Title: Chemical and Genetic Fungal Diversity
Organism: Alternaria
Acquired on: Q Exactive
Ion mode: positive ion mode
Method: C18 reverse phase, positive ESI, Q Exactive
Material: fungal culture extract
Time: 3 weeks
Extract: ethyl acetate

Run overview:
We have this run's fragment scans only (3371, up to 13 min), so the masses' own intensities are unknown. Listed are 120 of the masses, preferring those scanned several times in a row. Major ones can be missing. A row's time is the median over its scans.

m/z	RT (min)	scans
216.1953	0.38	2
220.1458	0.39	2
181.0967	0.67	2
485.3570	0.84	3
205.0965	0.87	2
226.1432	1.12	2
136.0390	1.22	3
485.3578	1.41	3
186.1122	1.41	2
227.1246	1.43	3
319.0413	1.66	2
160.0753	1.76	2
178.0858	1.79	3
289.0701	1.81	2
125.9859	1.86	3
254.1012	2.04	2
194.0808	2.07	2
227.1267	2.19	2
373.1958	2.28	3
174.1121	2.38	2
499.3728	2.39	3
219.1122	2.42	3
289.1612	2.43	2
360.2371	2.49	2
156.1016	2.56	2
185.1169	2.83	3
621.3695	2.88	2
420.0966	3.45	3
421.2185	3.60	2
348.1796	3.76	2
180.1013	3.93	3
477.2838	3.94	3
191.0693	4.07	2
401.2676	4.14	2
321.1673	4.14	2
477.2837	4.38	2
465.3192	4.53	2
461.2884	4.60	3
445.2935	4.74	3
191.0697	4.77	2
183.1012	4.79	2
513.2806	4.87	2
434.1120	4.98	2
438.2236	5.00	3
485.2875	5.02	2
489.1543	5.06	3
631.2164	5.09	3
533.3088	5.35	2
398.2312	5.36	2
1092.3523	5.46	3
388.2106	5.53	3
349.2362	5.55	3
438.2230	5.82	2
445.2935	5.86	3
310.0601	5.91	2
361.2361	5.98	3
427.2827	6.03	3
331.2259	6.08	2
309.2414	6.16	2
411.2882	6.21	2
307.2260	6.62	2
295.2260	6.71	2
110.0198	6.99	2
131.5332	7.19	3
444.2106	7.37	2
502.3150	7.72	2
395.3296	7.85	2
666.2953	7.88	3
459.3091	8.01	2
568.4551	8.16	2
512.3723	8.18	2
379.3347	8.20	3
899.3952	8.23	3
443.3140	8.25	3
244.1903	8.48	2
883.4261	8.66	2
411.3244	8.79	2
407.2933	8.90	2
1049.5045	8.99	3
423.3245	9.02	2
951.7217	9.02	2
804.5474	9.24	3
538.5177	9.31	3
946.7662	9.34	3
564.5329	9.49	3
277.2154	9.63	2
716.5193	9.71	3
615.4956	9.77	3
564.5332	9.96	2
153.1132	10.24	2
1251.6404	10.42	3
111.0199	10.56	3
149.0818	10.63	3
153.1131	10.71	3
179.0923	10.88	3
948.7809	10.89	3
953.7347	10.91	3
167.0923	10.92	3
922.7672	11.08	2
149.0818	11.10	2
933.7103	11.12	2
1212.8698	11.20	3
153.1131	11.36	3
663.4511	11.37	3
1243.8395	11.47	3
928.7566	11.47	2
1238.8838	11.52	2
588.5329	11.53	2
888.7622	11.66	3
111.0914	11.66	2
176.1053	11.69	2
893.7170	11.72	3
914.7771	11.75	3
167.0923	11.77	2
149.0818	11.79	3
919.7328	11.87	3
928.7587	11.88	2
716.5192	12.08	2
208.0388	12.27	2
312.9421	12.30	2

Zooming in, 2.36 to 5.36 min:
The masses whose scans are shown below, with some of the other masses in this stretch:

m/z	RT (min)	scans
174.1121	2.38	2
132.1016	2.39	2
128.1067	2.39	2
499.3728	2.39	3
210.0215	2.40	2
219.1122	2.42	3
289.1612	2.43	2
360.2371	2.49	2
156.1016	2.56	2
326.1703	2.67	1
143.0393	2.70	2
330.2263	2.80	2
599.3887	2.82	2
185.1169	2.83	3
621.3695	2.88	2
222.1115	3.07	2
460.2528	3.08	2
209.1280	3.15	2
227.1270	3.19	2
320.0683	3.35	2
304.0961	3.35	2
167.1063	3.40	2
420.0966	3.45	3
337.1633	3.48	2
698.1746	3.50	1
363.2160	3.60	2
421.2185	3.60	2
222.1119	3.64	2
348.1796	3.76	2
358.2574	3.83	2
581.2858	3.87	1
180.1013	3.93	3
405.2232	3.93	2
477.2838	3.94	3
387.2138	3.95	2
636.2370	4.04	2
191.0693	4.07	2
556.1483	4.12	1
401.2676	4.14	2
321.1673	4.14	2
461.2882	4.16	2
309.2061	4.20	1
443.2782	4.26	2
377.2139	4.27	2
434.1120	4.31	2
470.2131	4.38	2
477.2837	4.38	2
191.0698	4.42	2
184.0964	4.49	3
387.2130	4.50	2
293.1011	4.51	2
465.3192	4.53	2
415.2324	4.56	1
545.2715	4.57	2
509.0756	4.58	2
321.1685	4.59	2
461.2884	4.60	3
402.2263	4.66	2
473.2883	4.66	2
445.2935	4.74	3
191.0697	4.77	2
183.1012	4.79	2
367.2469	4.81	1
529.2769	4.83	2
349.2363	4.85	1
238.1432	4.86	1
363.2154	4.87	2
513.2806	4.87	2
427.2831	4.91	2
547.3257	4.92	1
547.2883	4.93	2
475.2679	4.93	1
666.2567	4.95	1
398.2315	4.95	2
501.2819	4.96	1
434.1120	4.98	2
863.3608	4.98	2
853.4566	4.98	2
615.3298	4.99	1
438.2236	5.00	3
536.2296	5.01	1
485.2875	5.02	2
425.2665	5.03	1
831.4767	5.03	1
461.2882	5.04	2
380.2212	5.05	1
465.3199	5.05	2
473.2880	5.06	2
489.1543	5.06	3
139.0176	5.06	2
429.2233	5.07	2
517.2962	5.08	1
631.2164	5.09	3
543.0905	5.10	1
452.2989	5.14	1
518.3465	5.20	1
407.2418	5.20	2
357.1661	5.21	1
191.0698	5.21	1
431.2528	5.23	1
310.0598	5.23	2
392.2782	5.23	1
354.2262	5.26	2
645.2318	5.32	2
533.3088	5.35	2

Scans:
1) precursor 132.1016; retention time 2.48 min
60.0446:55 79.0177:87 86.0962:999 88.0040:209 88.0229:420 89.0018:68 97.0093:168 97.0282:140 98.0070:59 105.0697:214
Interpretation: Likely formula C6H13NO2 ([M+H]+, ion C6H14NO2+). Some main peaks are unassigned, so the spectrum may be mixed.

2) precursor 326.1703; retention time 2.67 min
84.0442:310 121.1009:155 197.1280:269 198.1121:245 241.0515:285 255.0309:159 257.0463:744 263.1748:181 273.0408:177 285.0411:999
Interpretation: Ion formula C15H24N3O5+; adduct and structure open. A better scan would help confirm this. Some main peaks are unassigned, so the spectrum may be mixed.

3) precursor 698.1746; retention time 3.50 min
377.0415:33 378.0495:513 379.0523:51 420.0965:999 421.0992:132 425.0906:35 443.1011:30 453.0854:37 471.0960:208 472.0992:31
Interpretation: Candidate ion formulas, none certain: C26H36NO21+, score 0.52. If C26H36NO21+: peaks explained: 471.0960 C16H23O16+, 420.0965 C12H22NO15+, 378.0495 C9H16NO15+.

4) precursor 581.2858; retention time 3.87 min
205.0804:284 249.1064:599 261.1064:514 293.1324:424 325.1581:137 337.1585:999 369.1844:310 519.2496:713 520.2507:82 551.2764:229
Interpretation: Neutral losses: CH2O to 551.2764.

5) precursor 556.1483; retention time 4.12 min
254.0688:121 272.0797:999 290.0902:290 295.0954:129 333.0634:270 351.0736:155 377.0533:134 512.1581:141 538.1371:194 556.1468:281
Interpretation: Neutral losses: H2O to 538.1371, CO2 to 512.1581. Candidate ion formulas, none certain: C29H28NNaO7P+, score 0.48.

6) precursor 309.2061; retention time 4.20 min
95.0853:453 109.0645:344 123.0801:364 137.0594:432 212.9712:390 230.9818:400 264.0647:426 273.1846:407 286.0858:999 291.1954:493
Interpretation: Ion formula C18H29O4+; adduct and structure open. A better scan would help confirm this. Confidence 0.93.
Peak assignments:
  291.1954: C18H27O3+ loss of H2O
  273.1846: C18H25O2+ loss of 2 H2O
  137.0594: C8H9O2+ loss of C10H20O2
  123.0801: C8H11O+ loss of C10H18O3
  109.0645: C7H9O+
  95.0853: C7H11+

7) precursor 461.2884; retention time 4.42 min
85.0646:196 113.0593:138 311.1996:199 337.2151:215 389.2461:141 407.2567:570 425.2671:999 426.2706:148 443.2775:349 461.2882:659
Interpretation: Ion formula C27H41O6+; adduct and structure open. Confidence 0.98. Class: Steroids and steroid derivatives.
Peak assignments:
  461.2882: C27H41O6+ (precursor)
  443.2775: C27H39O5+ loss of H2O
  425.2671: C27H37O4+ loss of 2 H2O
  407.2567: C27H35O3+ loss of 3 H2O
  389.2461: C27H33O2+
  311.1996: C21H27O2+ loss of C6H14O4
  113.0593: C6H9O2+
  85.0646: C5H9O+

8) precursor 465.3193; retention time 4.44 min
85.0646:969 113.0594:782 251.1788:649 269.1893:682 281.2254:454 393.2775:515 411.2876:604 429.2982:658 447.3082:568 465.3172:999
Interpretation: Ion formula C27H45O6+; adduct and structure open. Confidence 0.99.
Peak assignments:
  465.3172: C27H45O6+ (precursor)
  447.3082: C27H43O5+ loss of H2O
  429.2982: C27H41O4+ loss of 2 H2O
  411.2876: C27H39O3+ loss of 3 H2O
  393.2775: C27H37O2+
  251.1788: C19H23+
  113.0594: C6H9O2+
  85.0646: C5H9O+

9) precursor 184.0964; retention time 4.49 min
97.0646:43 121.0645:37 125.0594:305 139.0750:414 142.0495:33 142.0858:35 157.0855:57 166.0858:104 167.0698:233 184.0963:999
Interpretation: Likely formula C9H13NO3 ([M+H]+, ion C9H14NO3+). Confidence 0.93.
Chance of each structure for C9H13NO3 [M+H]+:
  3-Aipta, CC(=O)C1=C(O)C(C(C)C)NC1=O: 15%
  not listed: 85%
Peak assignments:
  184.0963: C9H14NO3+ (precursor)
  167.0698: C9H11O3+ loss of NH3
  166.0858: C9H12NO2+ loss of H2O
  157.0855: C8H13O3+ loss of HCN
  142.0858: C7H12NO2+ loss of C2H2O
  142.0495: C6H8NO3+ loss of C3H6
  139.0750: C8H11O2+ loss of CH3NO
  125.0594: C7H9O2+ loss of C2H5NO
  121.0645: C8H9O+ loss of CH5NO2
  97.0646: C6H9O+ loss of C3H5NO2

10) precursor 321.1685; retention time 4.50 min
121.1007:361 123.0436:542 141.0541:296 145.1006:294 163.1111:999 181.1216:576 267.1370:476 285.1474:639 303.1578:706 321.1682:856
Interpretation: Likely formula C18H24O5 ([M+H]+, ion C18H25O5+). Confidence 0.97.
Chance of each structure for C18H24O5 [M+H]+:
  CC12CCC3C(CCC4(O)C(O)C(=O)C=CC34O)C1CCC2=O: 4%
  Tricycloalternarene L, CC(CCC(=O)O)C1=CCC2(C)OC3=C(CC12)C(=O)CCC3O: 3%
  Tricycloalternarene a, CC(CCC(=O)O)C1=CCC2(C)OC3=C(CC12)C(=O)C(O)CC3: 3%
  not listed: 90%
Peak assignments:
  321.1682: C18H25O5+ (precursor)
  303.1578: C18H23O4+ loss of H2O
  285.1474: C18H21O3+ loss of 2 H2O
  267.1370: C18H19O2+ loss of 3 H2O
  181.1216: C11H17O2+ loss of C7H8O3
  163.1111: C11H15O+ loss of C7H10O4
  145.1006: C11H13+ loss of C7H12O5
  141.0541: C7H9O3+ loss of C11H16O2
  123.0436: C7H7O2+ loss of C11H18O3
  121.1007: C9H13+

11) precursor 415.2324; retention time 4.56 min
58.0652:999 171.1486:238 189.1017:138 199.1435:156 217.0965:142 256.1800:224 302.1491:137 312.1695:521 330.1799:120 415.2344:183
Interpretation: Tentoxin, C22H30N4O4, [M+H]+, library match (level 2). SMILES CC(C)CC1NC(=O)C(C)N(C)C(=O)CNC(=O)C(=Cc2ccccc2)N(C)C1=O Isomers are not excluded.
Peak assignments:
  415.2344: C22H31N4O4+ (precursor)
  330.1799: C18H24N3O3+ loss of C4H7NO
  312.1695: C18H22N3O2+ loss of C4H9NO2
  302.1491: C16H20N3O3+ loss of C6H11NO
  256.1800: C16H22N3+ loss of C6H9NO4
  217.0965: C12H13N2O2+ loss of C10H18N2O2
  199.1435: C10H19N2O2+
  189.1017: C11H13N2O+
  171.1486: C9H19N2O+
  58.0652: C3H8N+

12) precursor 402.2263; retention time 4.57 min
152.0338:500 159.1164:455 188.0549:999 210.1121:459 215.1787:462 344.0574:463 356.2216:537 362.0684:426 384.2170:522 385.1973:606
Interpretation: Likely formula C23H31NO5 ([M+H]+, ion C23H32NO5+). Confidence 0.97.
Peak assignments:
  384.2170: C23H30NO4+ loss of H2O
  356.2216: C22H30NO3+ loss of CH2O2
  215.1787: C16H23+ loss of C7H9NO5
  210.1121: C11H16NO3+ loss of C12H16O2
  188.0549: C7H10NO5+
  159.1164: C12H15+
  152.0338: C7H6NO3+

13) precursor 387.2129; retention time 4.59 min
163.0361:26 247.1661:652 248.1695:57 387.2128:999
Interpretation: Likely formula C21H32O5 ([M+Na]+, ion C21H32NaO5+). Confidence 0.98.
Chance of each structure for C21H32O5 [M+Na]+:
  Talarolutin B, CC1CC(=O)C2=C(O1)OC1(C)CCC3C(C)(C)C(O)CC(O)C3(C)C1C2: 22%
  Tricycloalternarene 6a, CC(CCC(O)C(C)(C)O)C1=CCC2(C)OC3=C(CC12)C(=O)CCC3O: 11%
  Tricycloalternarene E, CC(CO)CCCC(C)C1=CCC2(C)OC3=C(CC12O)C(=O)C(O)CC3: 11%
  Tricycloalternarene 6b, CC(CCC(O)C(C)(C)O)C1=CCC2(C)OC3=C(CC12)C(=O)C(O)CC3: 8%
  not listed: 48%
Peak assignments:
  387.2128: C21H32NaO5+ (precursor)
  247.1661: C14H24NaO2+ loss of C7H8O3

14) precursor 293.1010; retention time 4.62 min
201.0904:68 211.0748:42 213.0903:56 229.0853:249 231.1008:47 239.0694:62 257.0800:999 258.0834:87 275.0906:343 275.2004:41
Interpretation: C15H16O6, [M+H]+: Altenuene or an isomer (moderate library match). COc1cc(O)c2c(c1)C1=CC(O)C(O)CC1(C)OC2=O. Belongs to Benzopyrans.
Peak assignments:
  275.0906: C15H15O5+ loss of H2O
  257.0800: C15H13O4+ loss of 2 H2O
  239.0694: C15H11O3+ loss of 3 H2O
  231.1008: C14H15O3+ loss of CH2O3
  229.0853: C14H13O3+ loss of CH2O2 + H2O
  213.0903: C14H13O2+ loss of CH4O4
  211.0748: C14H11O2+
  201.0904: C13H13O2+ loss of C2H4O4

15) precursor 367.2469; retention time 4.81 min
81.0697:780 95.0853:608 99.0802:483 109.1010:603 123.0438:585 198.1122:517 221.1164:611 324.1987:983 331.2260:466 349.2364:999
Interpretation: Likely formula C21H34O5 ([M+H]+, ion C21H35O5+). Confidence 0.94.
Peak assignments:
  349.2364: C21H33O4+ loss of H2O
  331.2260: C21H31O3+ loss of 2 H2O
  221.1164: C13H17O3+ loss of C8H18O2
  123.0438: C7H7O2+
  109.1010: C8H13+
  99.0802: C6H11O+
  95.0853: C7H11+
  81.0697: C6H9+

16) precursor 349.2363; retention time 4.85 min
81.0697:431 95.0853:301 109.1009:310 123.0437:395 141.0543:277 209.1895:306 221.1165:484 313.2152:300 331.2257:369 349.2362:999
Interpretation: Elutes with scan 15, and together they fit one molecule, C21H34O5, as [M+H]+ there and [M+H-H2O]+ here. So this ion is probably C21H33O4+.
Peak assignments:
  349.2362: C21H33O4+ (precursor)
  331.2257: C21H31O3+ loss of H2O
  313.2152: C21H29O2+ loss of 2 H2O
  221.1165: C13H17O3+ loss of C8H16O
  209.1895: C14H25O+ loss of C7H8O3
  141.0543: C7H9O3+
  123.0437: C7H7O2+
  109.1009: C8H13+
  95.0853: C7H11+
  81.0697: C6H9+

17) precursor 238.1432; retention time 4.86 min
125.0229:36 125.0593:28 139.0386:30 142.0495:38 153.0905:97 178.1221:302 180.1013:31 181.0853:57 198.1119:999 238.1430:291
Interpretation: Ion formula C13H20NO3+; adduct and structure open. Confidence 1.00.
Peak assignments:
  238.1430: C13H20NO3+ (precursor)
  198.1119: C10H16NO3+ loss of C3H4
  181.0853: C10H13O3+ loss of C3H7N
  178.1221: C11H16NO+ loss of C2H4O2
  153.0905: C9H13O2+ loss of C4H7NO

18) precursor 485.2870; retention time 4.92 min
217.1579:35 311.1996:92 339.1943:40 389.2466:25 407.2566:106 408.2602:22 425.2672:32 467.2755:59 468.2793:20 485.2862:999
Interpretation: Ion formula probably C29H41O6+. Confidence 0.77.
Peak assignments:
  485.2862: C29H41O6+ (precursor)
  425.2672: C27H37O4+ loss of C2H4O2
  407.2566: C27H35O3+ loss of C2H6O3
  389.2466: C27H33O2+
  339.1943: C22H27O3+ loss of C7H14O3
  311.1996: C21H27O2+ loss of C8H14O4
  217.1579: C15H21O+

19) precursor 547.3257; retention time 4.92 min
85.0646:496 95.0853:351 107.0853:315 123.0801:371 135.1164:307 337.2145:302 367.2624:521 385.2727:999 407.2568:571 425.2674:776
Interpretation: Likely formula C31H46O8 ([M+H]+, ion C31H47O8+). A better scan would help confirm this. Confidence 0.79.
Peak assignments:
  425.2674: C27H37O4+ loss of C4H10O4
  385.2727: C25H37O3+ loss of C6H10O5
  367.2624: C25H35O2+ loss of C6H12O6
  337.2145: C23H29O2+
  135.1164: C10H15+
  123.0801: C8H11O+
  107.0853: C8H11+
  95.0853: C7H11+
  85.0646: C5H9O+

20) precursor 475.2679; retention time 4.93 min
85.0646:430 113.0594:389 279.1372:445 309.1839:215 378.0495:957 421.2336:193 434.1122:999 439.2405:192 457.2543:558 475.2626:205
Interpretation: Likely formula C27H38O7 ([M+H]+, ion C27H39O7+). Some main peaks are unassigned, so the spectrum may be mixed.

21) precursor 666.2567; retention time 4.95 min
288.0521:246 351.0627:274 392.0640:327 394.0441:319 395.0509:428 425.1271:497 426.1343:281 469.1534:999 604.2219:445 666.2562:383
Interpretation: Unassigned.

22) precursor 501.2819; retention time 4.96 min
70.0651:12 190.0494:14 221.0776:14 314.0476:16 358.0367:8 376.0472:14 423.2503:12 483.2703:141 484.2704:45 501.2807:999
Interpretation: Likely formula C27H42O7 ([M+Na]+, ion C27H42NaO7+). A better scan would help confirm this. Confidence 0.86.
Peak assignments:
  501.2807: C27H42NaO7+ (precursor)
  483.2703: C27H40NaO6+ loss of H2O
  423.2503: C25H36NaO4+ loss of C2H6O3
  221.0776: C10H14NaO4+

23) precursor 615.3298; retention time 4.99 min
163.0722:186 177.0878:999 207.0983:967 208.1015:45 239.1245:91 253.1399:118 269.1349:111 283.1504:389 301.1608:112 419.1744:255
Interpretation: Not annotated.

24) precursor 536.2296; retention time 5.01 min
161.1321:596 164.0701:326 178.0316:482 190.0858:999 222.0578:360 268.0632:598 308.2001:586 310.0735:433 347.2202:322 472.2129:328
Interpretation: Ion formula probably C27H38NO8S+. Confidence 0.77.
Peak assignments:
  472.2129: C26H34NO5S+ loss of CH2O2 + H2O
  347.2202: C21H31O4+ loss of C6H7NO4S
  310.0735: C14H16NO5S+
  308.2001: C21H26NO+
  268.0632: C12H14NO4S+
  222.0578: C11H12NO2S+
  190.0858: C11H12NO2+
  178.0316: C9H8NOS+
  164.0701: C9H10NO2+
  161.1321: C12H17+

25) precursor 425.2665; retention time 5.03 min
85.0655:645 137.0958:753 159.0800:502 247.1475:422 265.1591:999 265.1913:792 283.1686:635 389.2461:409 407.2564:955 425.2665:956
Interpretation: Ion formula C27H37O4+; adduct and structure open. Confidence 1.00.
Peak assignments:
  425.2665: C27H37O4+ (precursor)
  407.2564: C27H35O3+ loss of H2O
  389.2461: C27H33O2+ loss of 2 H2O
  283.1686: C19H23O2+ loss of C8H14O2
  247.1475: C19H19+ loss of C8H18O4
  159.0800: C11H11O+
  137.0958: C9H13O+
  85.0655: C5H9O+

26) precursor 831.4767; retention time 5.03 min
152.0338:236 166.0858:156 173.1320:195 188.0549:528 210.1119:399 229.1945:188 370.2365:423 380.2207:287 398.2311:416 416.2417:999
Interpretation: Ion formula probably C48H67N2O10+. Confidence 0.81.
Peak assignments:
  416.2417: C24H34NO5+
  398.2311: C24H32NO4+
  380.2207: C24H30NO3+
  370.2365: C23H32NO3+
  229.1945: C17H25+
  210.1119: C11H16NO3+
  188.0549: C7H10NO5+
  173.1320: C13H17+
  166.0858: C9H12NO2+
  152.0338: C7H6NO3+

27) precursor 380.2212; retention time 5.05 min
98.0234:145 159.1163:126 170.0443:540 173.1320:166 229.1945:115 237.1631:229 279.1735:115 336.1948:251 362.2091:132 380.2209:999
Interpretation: Ion formula C24H30NO3+; adduct and structure open. A better scan would help confirm this. Confidence 0.90.
Peak assignments:
  380.2209: C24H30NO3+ (precursor)
  336.1948: C22H26NO2+ loss of C2H4O
  279.1735: C20H23O+ loss of C4H7NO2
  237.1631: C18H21+ loss of C6H9NO3
  229.1945: C17H25+ loss of C7H5NO3
  173.1320: C13H17+
  159.1163: C12H15+
  98.0234: C4H4NO2+

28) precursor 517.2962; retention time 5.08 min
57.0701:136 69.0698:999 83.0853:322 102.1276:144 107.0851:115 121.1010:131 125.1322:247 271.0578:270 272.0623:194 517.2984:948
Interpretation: Ion formula probably C22H41N6O8+. The call may need more than this one scan. Confidence 0.51.
Peak assignments:
  517.2984: C22H41N6O8+ (precursor)
  272.0623: C8H10N5O6+
  271.0578: C13H9N3O4+•
  125.1322: C9H17+
  121.1010: C9H13+
  107.0851: C8H11+
  102.1276: C6H16N+
  83.0853: C6H11+
  69.0698: C5H9+
  57.0701: C4H9+

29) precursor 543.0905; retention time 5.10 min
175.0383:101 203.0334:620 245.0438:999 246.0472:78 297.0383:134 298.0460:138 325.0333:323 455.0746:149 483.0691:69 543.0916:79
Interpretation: Likely formula C29H18O11 ([M+H]+, ion C29H19O11+). Confidence 0.89.
Peak assignments:
  543.0916: C29H19O11+ (precursor)
  483.0691: C27H15O9+ loss of C2H4O2
  455.0746: C26H15O8+ loss of C3H4O3
  325.0333: C17H9O7+
  298.0460: C16H10O6+•
  297.0383: C16H9O6+
  245.0438: C13H9O5+
  203.0334: C11H7O4+
  175.0383: C10H7O3+

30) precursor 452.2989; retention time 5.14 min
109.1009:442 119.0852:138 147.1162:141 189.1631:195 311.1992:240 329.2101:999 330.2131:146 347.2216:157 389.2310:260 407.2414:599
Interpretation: Likely formula C25H38O6 ([M+NH4]+, ion C25H42NO6+). Confidence 0.81.
Peak assignments:
  407.2414: C23H35O6+ loss of C2H7N
  389.2310: C23H33O5+
  347.2216: C21H31O4+ loss of C4H11NO2
  189.1631: C14H21+
  147.1162: C11H15+
  119.0852: C9H11+
  109.1009: C8H13+

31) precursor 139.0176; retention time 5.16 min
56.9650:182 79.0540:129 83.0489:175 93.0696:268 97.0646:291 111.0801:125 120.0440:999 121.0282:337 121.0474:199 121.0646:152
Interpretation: Reads as calcium adduct ion (CaC4H7N2O+). A better scan would help confirm this. Confidence 0.77.

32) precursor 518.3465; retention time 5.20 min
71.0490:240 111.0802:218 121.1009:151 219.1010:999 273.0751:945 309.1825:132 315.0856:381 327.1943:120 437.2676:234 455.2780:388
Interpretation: Ion formula probably C30H48NO6+. Confidence 0.57.
Peak assignments:
  455.2780: C28H39O5+
  437.2676: C28H37O4+
  327.1943: C21H27O3+ loss of C9H21NO3
  273.0751: C15H13O5+
  219.1010: C13H15O3+
  121.1009: C9H13+
  111.0802: C7H11O+
  71.0490: C4H7O+

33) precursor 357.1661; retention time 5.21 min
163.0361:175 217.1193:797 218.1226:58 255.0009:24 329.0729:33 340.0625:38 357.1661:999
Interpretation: Likely formula C19H26O5 ([M+Na]+, ion C19H26NaO5+). Confidence 0.89.
Peak assignments:
  357.1661: C19H26NaO5+ (precursor)
  217.1193: C12H18NaO2+ loss of C7H8O3
  163.0361: C7H8NaO3+ loss of C12H18O2

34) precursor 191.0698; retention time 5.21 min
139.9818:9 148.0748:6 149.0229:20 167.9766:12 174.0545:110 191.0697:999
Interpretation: Ion formula C11H11O3+; adduct and structure open. A better scan would help confirm this.

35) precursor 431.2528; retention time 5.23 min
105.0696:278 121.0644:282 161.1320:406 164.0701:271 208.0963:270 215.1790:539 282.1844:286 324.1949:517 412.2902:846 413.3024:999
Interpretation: Likely formula C24H31NO5 ([M+NH4]+, ion C24H35N2O5+). Confidence 0.80.
Peak assignments:
  324.1949: C21H26NO2+ loss of C3H9NO3
  282.1844: C19H24NO+ loss of C5H11NO4
  215.1790: C16H23+
  208.0963: C11H14NO3+
  164.0701: C9H10NO2+
  161.1320: C12H17+
  121.0644: C8H9O+
  105.0696: C8H9+

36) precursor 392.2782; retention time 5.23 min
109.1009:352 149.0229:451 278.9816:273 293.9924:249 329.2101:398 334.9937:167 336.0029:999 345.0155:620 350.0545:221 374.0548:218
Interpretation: Ion formula C23H38NO4+; adduct and structure open. A better scan would help confirm this.

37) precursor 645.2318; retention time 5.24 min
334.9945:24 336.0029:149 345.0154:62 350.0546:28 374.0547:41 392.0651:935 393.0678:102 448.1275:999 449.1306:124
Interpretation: Ion formula probably C33H39O13+. The selected precursor is its M+2 isotope peak.

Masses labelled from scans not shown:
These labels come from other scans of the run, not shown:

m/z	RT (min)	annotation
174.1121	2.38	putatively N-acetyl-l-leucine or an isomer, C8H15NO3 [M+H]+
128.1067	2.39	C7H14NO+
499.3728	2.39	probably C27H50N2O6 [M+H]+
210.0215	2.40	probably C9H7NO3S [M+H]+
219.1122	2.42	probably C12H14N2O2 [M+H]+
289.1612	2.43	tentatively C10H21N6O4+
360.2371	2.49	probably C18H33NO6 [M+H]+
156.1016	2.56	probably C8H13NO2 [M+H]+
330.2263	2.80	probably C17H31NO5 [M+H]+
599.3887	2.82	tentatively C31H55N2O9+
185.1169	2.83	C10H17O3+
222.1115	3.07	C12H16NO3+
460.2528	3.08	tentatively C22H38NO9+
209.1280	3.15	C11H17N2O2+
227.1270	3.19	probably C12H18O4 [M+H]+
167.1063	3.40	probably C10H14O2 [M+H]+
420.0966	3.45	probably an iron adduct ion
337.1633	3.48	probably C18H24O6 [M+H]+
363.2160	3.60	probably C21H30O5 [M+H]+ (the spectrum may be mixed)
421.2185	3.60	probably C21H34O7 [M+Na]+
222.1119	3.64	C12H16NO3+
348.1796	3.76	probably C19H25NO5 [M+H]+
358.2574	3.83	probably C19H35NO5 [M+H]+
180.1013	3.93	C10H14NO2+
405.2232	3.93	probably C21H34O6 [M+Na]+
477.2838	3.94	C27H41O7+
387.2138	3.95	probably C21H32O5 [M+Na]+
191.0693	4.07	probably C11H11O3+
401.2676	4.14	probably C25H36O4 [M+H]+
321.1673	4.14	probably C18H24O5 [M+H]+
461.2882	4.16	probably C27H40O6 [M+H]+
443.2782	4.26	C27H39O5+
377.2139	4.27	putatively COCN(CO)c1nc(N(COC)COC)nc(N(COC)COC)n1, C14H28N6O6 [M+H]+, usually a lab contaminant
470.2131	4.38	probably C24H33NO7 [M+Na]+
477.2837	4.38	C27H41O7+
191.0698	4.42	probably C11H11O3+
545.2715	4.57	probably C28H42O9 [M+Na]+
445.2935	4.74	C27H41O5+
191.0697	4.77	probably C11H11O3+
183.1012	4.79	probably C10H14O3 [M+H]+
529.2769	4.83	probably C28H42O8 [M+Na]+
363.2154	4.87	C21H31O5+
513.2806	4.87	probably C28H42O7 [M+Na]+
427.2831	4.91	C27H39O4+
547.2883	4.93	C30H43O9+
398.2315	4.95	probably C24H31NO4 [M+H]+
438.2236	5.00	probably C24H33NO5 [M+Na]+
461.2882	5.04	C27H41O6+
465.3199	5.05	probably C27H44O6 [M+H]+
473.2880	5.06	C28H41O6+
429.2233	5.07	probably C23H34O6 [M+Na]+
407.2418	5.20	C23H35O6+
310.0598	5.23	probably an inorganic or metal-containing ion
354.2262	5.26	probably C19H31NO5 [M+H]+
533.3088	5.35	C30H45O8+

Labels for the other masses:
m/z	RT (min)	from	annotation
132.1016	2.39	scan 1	probably C6H13NO2 [M+H]+ (the spectrum may be mixed)
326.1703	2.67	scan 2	probably C15H24N3O5+ (the spectrum may be mixed)
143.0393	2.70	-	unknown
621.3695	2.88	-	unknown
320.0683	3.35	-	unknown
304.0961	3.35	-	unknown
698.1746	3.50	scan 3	unknown
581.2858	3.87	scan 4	unknown
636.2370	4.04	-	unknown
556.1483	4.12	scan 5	unknown
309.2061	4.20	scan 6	probably C18H29O4+
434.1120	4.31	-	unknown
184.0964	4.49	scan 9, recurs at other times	probably C9H13NO3 [M+H]+ (perhaps background, or a peak's tail)
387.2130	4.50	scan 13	probably C21H32O5 [M+Na]+
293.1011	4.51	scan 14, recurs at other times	tentatively Altenuene or an isomer, C15H16O6 [M+H]+ (perhaps background, or a peak's tail)
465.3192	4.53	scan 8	C27H45O6+
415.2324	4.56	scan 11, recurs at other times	putatively Tentoxin or an isomer, C22H30N4O4 [M+H]+ (perhaps background, or a peak's tail)
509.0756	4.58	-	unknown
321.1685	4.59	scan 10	probably C18H24O5 [M+H]+
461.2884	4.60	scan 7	C27H41O6+
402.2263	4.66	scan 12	probably C23H31NO5 [M+H]+
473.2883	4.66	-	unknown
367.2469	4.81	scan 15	probably C21H34O5 [M+H]+
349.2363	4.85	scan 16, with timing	probably [M+H-H2O]+ of the molecule that gives 367.2469 (C21H34O5)
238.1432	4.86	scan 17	C13H20NO3+
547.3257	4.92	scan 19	probably C31H46O8 [M+H]+
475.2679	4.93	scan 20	probably C27H38O7 [M+H]+ (the spectrum may be mixed)
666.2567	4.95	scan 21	unknown
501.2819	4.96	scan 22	probably C27H42O7 [M+Na]+
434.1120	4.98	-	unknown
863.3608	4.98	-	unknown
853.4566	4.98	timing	probably [2M+Na]+ of the molecule that gives 438.2236 (C24H33NO5)
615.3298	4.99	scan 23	unknown
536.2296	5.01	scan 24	tentatively C27H38NO8S+
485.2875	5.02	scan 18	tentatively C29H41O6+
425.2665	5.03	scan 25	C27H37O4+
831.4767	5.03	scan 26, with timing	probably [2M+H]+ of the molecule that gives 438.2236 (C24H33NO5)
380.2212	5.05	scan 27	probably C24H30NO3+
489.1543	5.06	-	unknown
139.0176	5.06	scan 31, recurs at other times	probably a calcium adduct ion (perhaps background, or a peak's tail)
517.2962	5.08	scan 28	tentatively C22H41N6O8+
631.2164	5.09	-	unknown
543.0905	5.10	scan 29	probably C29H18O11 [M+H]+
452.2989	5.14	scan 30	probably C25H38O6 [M+NH4]+
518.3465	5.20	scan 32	tentatively C30H48NO6+
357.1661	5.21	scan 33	probably C19H26O5 [M+Na]+
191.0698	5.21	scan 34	probably C11H11O3+
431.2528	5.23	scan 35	probably C24H31NO5 [M+NH4]+
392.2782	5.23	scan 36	probably C23H38NO4+
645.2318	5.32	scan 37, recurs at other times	perhaps an isotope peak of C33H39O13+ (perhaps background, or a peak's tail)

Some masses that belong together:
- At 4.81 min, 2 masses probably come from one molecule, C21H34O5: 367.2469 [M+H]+ and 349.2363 [M+H-H2O]+.
- At 5.00 min, 3 masses probably come from one molecule, C24H33NO5: 438.2236 [M+Na]+, 831.4767 [2M+H]+ and 853.4566 [2M+Na]+.